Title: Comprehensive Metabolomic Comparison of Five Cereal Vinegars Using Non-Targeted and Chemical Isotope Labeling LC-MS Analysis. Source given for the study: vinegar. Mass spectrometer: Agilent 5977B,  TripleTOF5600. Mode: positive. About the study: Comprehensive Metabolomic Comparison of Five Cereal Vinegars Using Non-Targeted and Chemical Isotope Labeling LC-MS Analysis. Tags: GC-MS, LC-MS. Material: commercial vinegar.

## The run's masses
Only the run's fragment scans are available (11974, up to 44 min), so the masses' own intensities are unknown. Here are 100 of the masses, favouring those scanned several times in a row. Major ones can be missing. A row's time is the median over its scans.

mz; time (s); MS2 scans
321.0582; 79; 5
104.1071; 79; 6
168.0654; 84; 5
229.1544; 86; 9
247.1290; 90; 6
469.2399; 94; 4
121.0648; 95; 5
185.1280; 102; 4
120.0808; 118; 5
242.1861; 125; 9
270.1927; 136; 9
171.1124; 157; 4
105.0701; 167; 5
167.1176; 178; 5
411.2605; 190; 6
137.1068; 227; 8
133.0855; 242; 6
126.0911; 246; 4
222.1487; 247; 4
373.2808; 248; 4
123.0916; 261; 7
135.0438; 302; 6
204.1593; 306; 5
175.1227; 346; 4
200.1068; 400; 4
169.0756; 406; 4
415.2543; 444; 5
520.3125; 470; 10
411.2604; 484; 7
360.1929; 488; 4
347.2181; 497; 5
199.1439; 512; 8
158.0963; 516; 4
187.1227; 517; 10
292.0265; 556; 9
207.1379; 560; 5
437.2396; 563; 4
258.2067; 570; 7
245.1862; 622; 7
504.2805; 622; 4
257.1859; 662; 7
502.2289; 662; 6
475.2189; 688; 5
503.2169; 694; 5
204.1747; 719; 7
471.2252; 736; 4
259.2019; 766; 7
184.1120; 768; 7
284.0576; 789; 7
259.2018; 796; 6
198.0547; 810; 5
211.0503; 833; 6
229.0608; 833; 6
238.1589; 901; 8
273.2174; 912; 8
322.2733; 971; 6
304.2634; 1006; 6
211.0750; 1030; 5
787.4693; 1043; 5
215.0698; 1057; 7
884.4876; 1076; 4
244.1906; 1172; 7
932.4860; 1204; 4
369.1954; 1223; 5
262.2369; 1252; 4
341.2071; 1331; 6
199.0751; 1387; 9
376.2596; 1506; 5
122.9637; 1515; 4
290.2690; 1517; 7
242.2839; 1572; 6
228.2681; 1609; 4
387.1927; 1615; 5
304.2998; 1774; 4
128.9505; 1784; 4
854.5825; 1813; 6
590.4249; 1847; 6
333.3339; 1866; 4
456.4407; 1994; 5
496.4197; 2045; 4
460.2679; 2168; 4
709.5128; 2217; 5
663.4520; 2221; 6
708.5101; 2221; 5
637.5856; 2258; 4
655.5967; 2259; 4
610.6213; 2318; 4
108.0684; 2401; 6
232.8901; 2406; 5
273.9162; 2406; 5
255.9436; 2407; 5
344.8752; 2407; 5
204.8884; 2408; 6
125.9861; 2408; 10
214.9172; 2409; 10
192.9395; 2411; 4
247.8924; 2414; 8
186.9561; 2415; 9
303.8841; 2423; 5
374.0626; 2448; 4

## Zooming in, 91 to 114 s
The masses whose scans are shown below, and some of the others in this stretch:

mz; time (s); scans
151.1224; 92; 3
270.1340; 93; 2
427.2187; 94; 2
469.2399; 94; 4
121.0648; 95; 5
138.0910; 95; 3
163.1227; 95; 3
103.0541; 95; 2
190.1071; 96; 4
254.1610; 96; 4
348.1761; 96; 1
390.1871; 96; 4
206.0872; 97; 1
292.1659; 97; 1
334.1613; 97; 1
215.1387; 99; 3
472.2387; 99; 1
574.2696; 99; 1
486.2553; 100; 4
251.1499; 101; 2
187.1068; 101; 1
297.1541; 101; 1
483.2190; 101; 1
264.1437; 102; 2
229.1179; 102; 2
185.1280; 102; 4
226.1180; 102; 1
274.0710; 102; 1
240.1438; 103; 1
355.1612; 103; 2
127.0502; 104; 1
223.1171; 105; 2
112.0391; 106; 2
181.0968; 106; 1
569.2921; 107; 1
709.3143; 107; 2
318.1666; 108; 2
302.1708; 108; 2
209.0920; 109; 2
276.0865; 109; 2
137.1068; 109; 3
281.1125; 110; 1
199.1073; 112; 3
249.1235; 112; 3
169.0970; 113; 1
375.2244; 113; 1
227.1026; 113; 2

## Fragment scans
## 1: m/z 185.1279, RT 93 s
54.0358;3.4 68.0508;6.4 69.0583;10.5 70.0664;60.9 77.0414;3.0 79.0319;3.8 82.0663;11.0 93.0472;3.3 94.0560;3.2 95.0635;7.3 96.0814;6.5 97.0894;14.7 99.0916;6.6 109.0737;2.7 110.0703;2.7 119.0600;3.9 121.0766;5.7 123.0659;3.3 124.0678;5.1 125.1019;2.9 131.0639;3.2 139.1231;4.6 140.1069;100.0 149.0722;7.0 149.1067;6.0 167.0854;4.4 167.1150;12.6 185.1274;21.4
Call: Ion formula C9H17N2O2+; adduct and structure open. Likely class: Carboxylic acids and derivatives.
Annotated peaks:
- 185.1274 C9H17N2O2+ (precursor)
- 149.1067 C9H13N2+
- 140.1069 C8H14NO+
- 139.1231 C8H15N2+
- 121.0766 C7H9N2+
- 99.0916 C5H11N2+
- 96.0814 C6H10N+
- 82.0663 C5H8N+
- 70.0664 C4H8N+

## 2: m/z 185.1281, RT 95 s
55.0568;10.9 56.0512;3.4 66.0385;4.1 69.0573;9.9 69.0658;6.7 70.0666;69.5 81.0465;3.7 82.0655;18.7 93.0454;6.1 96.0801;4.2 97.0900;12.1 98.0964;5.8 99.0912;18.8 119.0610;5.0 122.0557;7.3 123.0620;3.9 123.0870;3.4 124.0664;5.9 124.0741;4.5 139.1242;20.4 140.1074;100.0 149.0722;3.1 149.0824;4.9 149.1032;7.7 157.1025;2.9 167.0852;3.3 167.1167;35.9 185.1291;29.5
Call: Ion formula C9H17N2O2+; adduct and structure open. This ion alone may not settle the call.
Annotated peaks:
- 185.1291 C9H17N2O2+ (precursor)
- 140.1074 C8H14NO+
- 139.1242 C8H15N2+
- 119.0610 C7H7N2+
- 99.0912 C5H11N2+
- 98.0964 C6H12N+
- 96.0801 C6H10N+
- 93.0454 C5H5N2+
- 82.0655 C5H8N+

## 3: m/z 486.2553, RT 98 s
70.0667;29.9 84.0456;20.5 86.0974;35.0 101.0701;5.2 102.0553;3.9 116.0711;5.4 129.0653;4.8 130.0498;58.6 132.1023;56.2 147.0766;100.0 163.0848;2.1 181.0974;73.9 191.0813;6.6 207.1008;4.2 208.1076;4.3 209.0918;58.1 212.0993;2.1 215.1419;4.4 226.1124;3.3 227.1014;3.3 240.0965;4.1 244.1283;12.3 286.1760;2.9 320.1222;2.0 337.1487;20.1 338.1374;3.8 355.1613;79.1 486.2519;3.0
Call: C21H36N5O8+; most likely C21H35N5O8 as [M+H]+. No structure assigned. Likely class: Carboxylic acids and derivatives.
Annotated peaks:
- 486.2519 C21H36N5O8+ (precursor)
- 355.1613 C15H23N4O6+
- 244.1283 C10H18N3O4+
- 209.0918 C10H13N2O3+
- 208.1076 C10H14N3O2+
- 191.0813 C10H11N2O2+
- 181.0974 C9H13N2O2+
- 147.0766 C5H11N2O3+
- 132.1023 C6H14NO2+
- 130.0498 C5H8NO3+
- 129.0653 C5H9N2O2+
- 116.0711 C5H10NO2+
- 101.0701 C4H9N2O+
- 86.0974 C5H12N+
- 84.0456 C4H6NO+

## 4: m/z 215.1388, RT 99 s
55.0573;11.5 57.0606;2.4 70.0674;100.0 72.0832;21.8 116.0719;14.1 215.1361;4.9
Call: Ion formula probably C10H19N2O3+. This spectrum alone may not be enough to confirm it. Much of the strong signal is not assigned to this ion.

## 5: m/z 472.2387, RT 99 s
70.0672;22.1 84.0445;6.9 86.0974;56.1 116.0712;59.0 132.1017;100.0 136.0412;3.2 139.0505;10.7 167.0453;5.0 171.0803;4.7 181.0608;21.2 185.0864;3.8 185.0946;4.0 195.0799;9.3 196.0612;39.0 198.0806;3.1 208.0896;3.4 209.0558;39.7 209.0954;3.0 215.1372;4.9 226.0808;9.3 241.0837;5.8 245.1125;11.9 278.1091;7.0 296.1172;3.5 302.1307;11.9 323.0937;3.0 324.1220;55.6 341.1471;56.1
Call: C20H34N5O8+; most likely C20H33N5O8 as [M+H]+. No structure assigned.
Annotated peaks:
- 341.1471 C14H21N4O6+
- 302.1307 C7H20N5O8+
- 278.1091 C8H16N5O6+
- 241.0837 C10H13N2O5+
- 209.0558 C9H9N2O4+
- 195.0799 C14H11O+
- 181.0608 C8H9N2O3+
- 171.0803 C12H11O+
- 167.0453 C7H7N2O3+
- 139.0505 C6H7N2O2+
- 132.1017 C6H14NO2+
- 116.0712 C5H10NO2+
- 86.0974 C5H12N+
- 84.0445 C4H6NO+

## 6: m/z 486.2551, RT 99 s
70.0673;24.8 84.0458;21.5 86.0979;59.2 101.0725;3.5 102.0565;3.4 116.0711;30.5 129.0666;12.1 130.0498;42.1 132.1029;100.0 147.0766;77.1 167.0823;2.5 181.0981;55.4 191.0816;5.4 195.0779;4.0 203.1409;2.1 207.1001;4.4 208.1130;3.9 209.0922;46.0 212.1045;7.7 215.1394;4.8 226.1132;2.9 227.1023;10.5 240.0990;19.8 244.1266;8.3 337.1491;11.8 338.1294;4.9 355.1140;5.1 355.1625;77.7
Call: C21H36N5O8+; most likely C21H35N5O8 as [M+H]+. No structure assigned. Likely class: Carboxylic acids and derivatives.
Annotated peaks:
- 355.1625 C15H23N4O6+
- 355.1140 C15H19N2O8+
- 338.1294 C10H20N5O8+
- 244.1266 C5H18N5O6+
- 240.0990 C10H14N3O4+
- 227.1023 C10H15N2O4+
- 215.1394 C10H19N2O3+
- 209.0922 C10H13N2O3+
- 191.0816 C10H11N2O2+
- 181.0981 C9H13N2O2+
- 147.0766 C5H11N2O3+
- 132.1029 C6H14NO2+
- 130.0498 C5H8NO3+
- 129.0666 C5H9N2O2+
- 116.0711 C5H10NO2+

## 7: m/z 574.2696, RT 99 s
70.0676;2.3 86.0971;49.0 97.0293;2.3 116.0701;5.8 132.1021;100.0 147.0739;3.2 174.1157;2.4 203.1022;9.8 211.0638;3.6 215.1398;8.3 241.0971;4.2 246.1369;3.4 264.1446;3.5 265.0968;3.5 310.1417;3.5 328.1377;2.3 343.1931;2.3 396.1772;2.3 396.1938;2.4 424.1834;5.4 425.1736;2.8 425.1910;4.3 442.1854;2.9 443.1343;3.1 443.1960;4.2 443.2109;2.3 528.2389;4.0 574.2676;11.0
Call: Small ions: 116.0701 C5H10NO2+, 86.0971 C5H12N+. Possible markers: 86.0971 (leucine or isoleucine immonium). No confident formula. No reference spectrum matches.

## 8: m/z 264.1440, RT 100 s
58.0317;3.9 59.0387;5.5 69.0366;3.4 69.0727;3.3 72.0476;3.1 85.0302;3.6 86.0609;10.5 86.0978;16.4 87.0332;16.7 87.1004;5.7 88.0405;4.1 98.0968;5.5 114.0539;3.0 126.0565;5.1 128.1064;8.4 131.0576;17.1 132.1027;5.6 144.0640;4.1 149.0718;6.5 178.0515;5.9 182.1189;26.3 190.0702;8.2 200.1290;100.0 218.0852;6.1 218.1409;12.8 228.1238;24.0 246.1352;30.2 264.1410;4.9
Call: C11H22NO6+; most likely C11H21NO6 as [M+H]+. No structure assigned. Likely class: Carboxylic acids and derivatives.
Structure candidates for C11H21NO6 [M+H]+, most likely first:
- CC(C)CC(NCC(=O)C(O)C(O)CO)C(=O)O, p=0.42
- CC(C)CC(NCC1(O)OCC(O)C1O)C(=O)O (in silico), p=0.06
- CCC(C)C(NCC(=O)C(O)C(O)CO)C(=O)O, p=0.04
- not listed, p=0.48
Annotated peaks:
- 246.1352 C11H20NO5+
- 228.1238 C11H18NO4+
- 200.1290 C10H18NO3+
- 190.0702 C7H12NO5+
- 182.1189 C10H16NO2+
- 132.1027 C6H14NO2+
- 128.1064 C7H14NO+
- 98.0968 C6H12N+
- 88.0405 C3H6NO2+
- 86.0609 C4H8NO+

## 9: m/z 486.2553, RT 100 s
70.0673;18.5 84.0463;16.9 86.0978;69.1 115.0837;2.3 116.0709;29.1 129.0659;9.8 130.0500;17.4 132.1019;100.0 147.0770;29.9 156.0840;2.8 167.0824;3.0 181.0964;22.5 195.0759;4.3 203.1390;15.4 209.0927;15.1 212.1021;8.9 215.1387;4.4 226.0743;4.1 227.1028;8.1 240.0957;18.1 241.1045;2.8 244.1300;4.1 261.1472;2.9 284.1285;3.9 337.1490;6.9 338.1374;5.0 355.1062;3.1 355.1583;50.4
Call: C21H36N5O8+; most likely C21H35N5O8 as [M+H]+. No structure assigned. Likely class: Carboxylic acids and derivatives.
Annotated peaks:
- 244.1300 C10H18N3O4+
- 227.1028 C10H15N2O4+
- 215.1387 C10H19N2O3+
- 212.1021 C9H14N3O3+
- 209.0927 C10H13N2O3+
- 203.1390 C9H19N2O3+
- 195.0759 C9H11N2O3+
- 147.0770 C5H11N2O3+
- 132.1019 C6H14NO2+
- 130.0500 C5H8NO3+
- 129.0659 C5H9N2O2+
- 116.0709 C5H10NO2+

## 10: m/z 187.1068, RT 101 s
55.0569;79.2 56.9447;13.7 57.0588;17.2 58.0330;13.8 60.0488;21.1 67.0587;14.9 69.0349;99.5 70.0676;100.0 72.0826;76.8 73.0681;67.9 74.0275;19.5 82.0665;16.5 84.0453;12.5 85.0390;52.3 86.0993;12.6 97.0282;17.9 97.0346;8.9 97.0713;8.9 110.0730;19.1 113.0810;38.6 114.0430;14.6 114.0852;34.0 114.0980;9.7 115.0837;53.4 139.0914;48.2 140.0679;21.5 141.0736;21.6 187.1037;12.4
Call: Ion formula probably C8H15N2O3+. This spectrum alone may not be enough to confirm it. Much of the strong signal is not assigned to this ion.

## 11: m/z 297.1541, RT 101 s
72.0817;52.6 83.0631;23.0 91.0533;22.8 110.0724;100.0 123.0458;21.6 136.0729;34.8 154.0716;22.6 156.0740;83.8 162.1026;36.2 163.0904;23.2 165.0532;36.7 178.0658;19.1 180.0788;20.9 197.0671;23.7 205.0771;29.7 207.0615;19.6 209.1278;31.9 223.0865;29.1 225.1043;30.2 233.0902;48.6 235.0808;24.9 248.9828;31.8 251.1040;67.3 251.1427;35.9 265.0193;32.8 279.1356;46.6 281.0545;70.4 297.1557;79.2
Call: Small ions: 72.0817 C4H10N+. No confident formula. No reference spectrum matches.

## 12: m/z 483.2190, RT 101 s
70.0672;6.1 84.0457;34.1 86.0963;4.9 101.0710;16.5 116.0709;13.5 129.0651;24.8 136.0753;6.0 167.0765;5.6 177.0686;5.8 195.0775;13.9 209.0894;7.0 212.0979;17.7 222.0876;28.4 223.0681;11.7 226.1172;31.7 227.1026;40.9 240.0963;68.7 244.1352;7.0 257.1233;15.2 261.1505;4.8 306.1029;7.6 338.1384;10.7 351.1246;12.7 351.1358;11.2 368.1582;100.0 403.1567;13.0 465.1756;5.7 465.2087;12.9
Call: C20H31N6O8+; most likely C20H30N6O8 as [M+H]+. No structure assigned.
Structure candidates for C20H30N6O8 [M+H]+, most likely first:
- NC(=O)CCC(NC(=O)C1CCC(=O)N1)C(=O)NC(CCC(N)=O)C(=O)N1CCCC1C(=O)O (in silico), p=0.20
- not listed, p=0.80
Annotated peaks:
- 465.2087 C20H29N6O7+
- 403.1567 C14H23N6O8+
- 368.1582 C15H22N5O6+
- 351.1246 C10H19N6O8+
- 306.1029 C9H16N5O7+
- 261.1505 C16H21O3+
- 244.1352 C15H18NO2+
- 227.1026 C10H15N2O4+
- 223.0681 C5H11N4O6+
- 222.0876 C10H12N3O3+
- 209.0894 C5H13N4O5+
- 195.0775 C9H11N2O3+
- 136.0753 C8H10NO+
- 129.0651 C5H9N2O2+
- 116.0709 C5H10NO2+
- 101.0710 C4H9N2O+
- 86.0963 C5H12N+

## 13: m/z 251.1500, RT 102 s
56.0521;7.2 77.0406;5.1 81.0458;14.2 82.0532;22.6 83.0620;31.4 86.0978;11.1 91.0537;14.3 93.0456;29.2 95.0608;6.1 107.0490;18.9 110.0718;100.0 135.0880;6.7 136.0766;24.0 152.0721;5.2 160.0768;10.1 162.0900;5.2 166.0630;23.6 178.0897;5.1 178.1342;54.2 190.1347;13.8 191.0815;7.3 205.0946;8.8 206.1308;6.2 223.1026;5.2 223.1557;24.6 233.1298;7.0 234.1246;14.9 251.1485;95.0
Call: Mass differences fit NH3 to 234.1246, CO to 223.1557. Small ions: 136.0766 C8H10NO+, 95.0608 C5H7N2+, 91.0537 C7H7+, 81.0458 C4H5N2+. Possible markers: 136.0766 (tyrosine immonium). No confident formula. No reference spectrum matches.

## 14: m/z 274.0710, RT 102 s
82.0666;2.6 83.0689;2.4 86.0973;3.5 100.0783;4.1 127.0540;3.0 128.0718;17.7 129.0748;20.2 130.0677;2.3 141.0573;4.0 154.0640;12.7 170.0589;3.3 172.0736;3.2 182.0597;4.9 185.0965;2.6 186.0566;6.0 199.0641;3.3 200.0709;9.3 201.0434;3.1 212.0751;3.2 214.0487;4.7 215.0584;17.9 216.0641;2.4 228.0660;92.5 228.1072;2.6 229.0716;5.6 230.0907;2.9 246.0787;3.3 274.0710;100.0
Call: Ion formula C14H12NO5+; adduct and structure open.
Annotated peaks:
- 274.0710 C14H12NO5+ (precursor)
- 228.0660 C13H10NO3+
- 215.0584 C12H9NO3+•
- 214.0487 C12H8NO3+
- 200.0709 C12H10NO2+
- 186.0566 C11H8NO2+
- 182.0597 C12H8NO+

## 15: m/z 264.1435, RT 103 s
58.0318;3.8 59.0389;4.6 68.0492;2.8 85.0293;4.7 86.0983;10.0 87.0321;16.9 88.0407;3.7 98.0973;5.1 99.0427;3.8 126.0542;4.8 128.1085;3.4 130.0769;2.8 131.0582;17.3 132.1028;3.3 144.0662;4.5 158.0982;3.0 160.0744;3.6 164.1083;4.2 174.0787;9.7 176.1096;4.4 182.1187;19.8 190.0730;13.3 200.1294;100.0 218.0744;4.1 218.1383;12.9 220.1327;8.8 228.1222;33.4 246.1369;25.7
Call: C11H22NO6+; most likely C11H21NO6 as [M+H]+. No structure assigned. Likely class: Carboxylic acids and derivatives.
Structure candidates for C11H21NO6 [M+H]+, most likely first:
- CC(C)CC(NCC(=O)C(O)C(O)CO)C(=O)O, p=0.42
- CC(C)CC(NCC1(O)OCC(O)C1O)C(=O)O (in silico), p=0.06
- CCC(C)C(NCC(=O)C(O)C(O)CO)C(=O)O, p=0.04
- not listed, p=0.48
Annotated peaks:
- 228.1222 C11H18NO4+
- 218.1383 C10H20NO4+
- 200.1294 C10H18NO3+
- 182.1187 C10H16NO2+
- 164.1083 C10H14NO+
- 144.0662 C6H10NO3+
- 126.0542 C6H8NO2+
- 98.0973 C6H12N+
- 85.0293 C4H5O2+

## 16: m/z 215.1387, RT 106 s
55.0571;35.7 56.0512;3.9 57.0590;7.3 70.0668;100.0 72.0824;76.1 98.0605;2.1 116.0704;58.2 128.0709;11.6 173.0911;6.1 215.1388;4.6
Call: Ion formula probably C10H19N2O3+. This ion alone may not settle the call. Much of the strong signal is not assigned to this ion.

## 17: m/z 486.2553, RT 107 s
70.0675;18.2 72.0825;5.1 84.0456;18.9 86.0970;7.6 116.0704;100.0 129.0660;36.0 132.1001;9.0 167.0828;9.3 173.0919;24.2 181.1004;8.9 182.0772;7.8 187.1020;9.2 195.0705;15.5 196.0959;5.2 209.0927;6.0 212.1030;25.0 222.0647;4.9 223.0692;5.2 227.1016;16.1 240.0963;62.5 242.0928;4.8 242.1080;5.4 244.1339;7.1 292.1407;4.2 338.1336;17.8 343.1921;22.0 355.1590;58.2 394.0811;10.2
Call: C21H36N5O8+; most likely C21H35N5O8 as [M+H]+. No structure assigned. A better scan would help confirm this.
Annotated peaks:
- 338.1336 C15H20N3O6+
- 244.1339 C15H18NO2+
- 242.0928 C13H12N3O2+
- 212.1030 C9H14N3O3+
- 209.0927 C10H13N2O3+
- 182.0772 C4H12N3O5+
- 181.1004 C14H13+
- 173.0919 C7H13N2O3+
- 167.0828 C8H11N2O2+
- 129.0660 C5H9N2O2+
- 116.0704 C5H10NO2+
- 86.0970 C5H12N+
- 84.0456 C4H6NO+

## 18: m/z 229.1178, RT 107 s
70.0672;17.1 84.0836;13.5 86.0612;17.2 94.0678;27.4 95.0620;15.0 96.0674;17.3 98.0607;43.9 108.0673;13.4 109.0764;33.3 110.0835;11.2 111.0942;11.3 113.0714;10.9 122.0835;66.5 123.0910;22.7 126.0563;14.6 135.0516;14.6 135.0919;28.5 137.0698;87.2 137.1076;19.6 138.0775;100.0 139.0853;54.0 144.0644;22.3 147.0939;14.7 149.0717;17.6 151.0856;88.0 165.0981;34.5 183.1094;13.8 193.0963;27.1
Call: Mass differences fit 2 H2O to 193.0963. Small ions: 137.1076 C8H13N2+, 135.0919 C8H11N2+, 126.0563 C6H8NO2+, 113.0714 C5H9N2O+, 109.0764 C6H9N2+, 98.0607 C5H8NO+, 86.0612 C4H8NO+. No confident formula. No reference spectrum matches.

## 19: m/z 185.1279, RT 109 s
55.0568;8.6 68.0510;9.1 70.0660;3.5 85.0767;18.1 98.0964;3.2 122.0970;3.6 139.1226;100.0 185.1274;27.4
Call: Ion formula C9H17N2O2+; adduct and structure open. Likely class: Carboxylic acids and derivatives.
Annotated peaks:
- 185.1274 C9H17N2O2+ (precursor)
- 139.1226 C8H15N2+
- 85.0767 C4H9N2+

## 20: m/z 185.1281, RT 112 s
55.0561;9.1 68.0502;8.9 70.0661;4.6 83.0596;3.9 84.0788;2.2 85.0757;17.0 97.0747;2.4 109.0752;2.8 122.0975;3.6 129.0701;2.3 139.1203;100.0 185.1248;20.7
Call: Small ions: 85.0757 C4H9N2+, 68.0502 C4H6N+. No confident formula. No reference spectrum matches.

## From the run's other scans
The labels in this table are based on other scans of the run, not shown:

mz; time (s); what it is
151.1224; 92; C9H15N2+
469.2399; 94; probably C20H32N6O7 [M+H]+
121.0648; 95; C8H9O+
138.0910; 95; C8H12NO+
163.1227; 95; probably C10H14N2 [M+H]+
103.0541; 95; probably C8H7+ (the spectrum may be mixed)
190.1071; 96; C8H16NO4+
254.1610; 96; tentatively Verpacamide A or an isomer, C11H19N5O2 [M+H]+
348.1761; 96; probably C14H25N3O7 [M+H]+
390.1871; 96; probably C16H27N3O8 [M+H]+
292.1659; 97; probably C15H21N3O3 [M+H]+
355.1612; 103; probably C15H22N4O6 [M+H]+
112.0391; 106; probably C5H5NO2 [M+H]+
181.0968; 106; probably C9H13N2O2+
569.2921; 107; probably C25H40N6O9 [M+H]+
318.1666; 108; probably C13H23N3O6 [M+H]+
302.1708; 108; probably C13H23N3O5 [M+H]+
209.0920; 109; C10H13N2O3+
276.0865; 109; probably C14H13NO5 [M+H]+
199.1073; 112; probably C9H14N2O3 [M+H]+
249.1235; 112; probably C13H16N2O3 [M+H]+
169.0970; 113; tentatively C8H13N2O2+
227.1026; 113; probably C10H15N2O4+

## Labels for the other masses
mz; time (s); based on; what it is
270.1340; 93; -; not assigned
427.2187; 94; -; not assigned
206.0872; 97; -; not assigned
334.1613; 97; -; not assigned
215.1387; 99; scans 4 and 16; tentatively C10H19N2O3+ (the spectrum may be mixed)
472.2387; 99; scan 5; probably C20H33N5O8 [M+H]+
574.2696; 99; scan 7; not assigned
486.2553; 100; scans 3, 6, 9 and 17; probably C21H35N5O8 [M+H]+
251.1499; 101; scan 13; not assigned
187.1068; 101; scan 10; tentatively C8H15N2O3+ (the spectrum may be mixed)
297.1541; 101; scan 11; not assigned
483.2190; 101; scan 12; probably C20H30N6O8 [M+H]+
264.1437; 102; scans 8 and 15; probably C11H21NO6 [M+H]+
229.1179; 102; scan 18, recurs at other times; not assigned (perhaps background, or a peak's tail)
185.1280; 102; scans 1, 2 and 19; C9H17N2O2+
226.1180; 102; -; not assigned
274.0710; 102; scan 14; C14H12NO5+
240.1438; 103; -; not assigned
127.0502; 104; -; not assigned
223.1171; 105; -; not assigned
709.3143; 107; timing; probably [2M+H]+ of the molecule that gives 355.1612 (C15H22N4O6)
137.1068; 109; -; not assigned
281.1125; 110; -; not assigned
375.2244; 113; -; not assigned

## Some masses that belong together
- At 103 s, 2 masses probably come from one molecule, C15H22N4O6: 355.1612 [M+H]+ and 709.3143 [2M+H]+.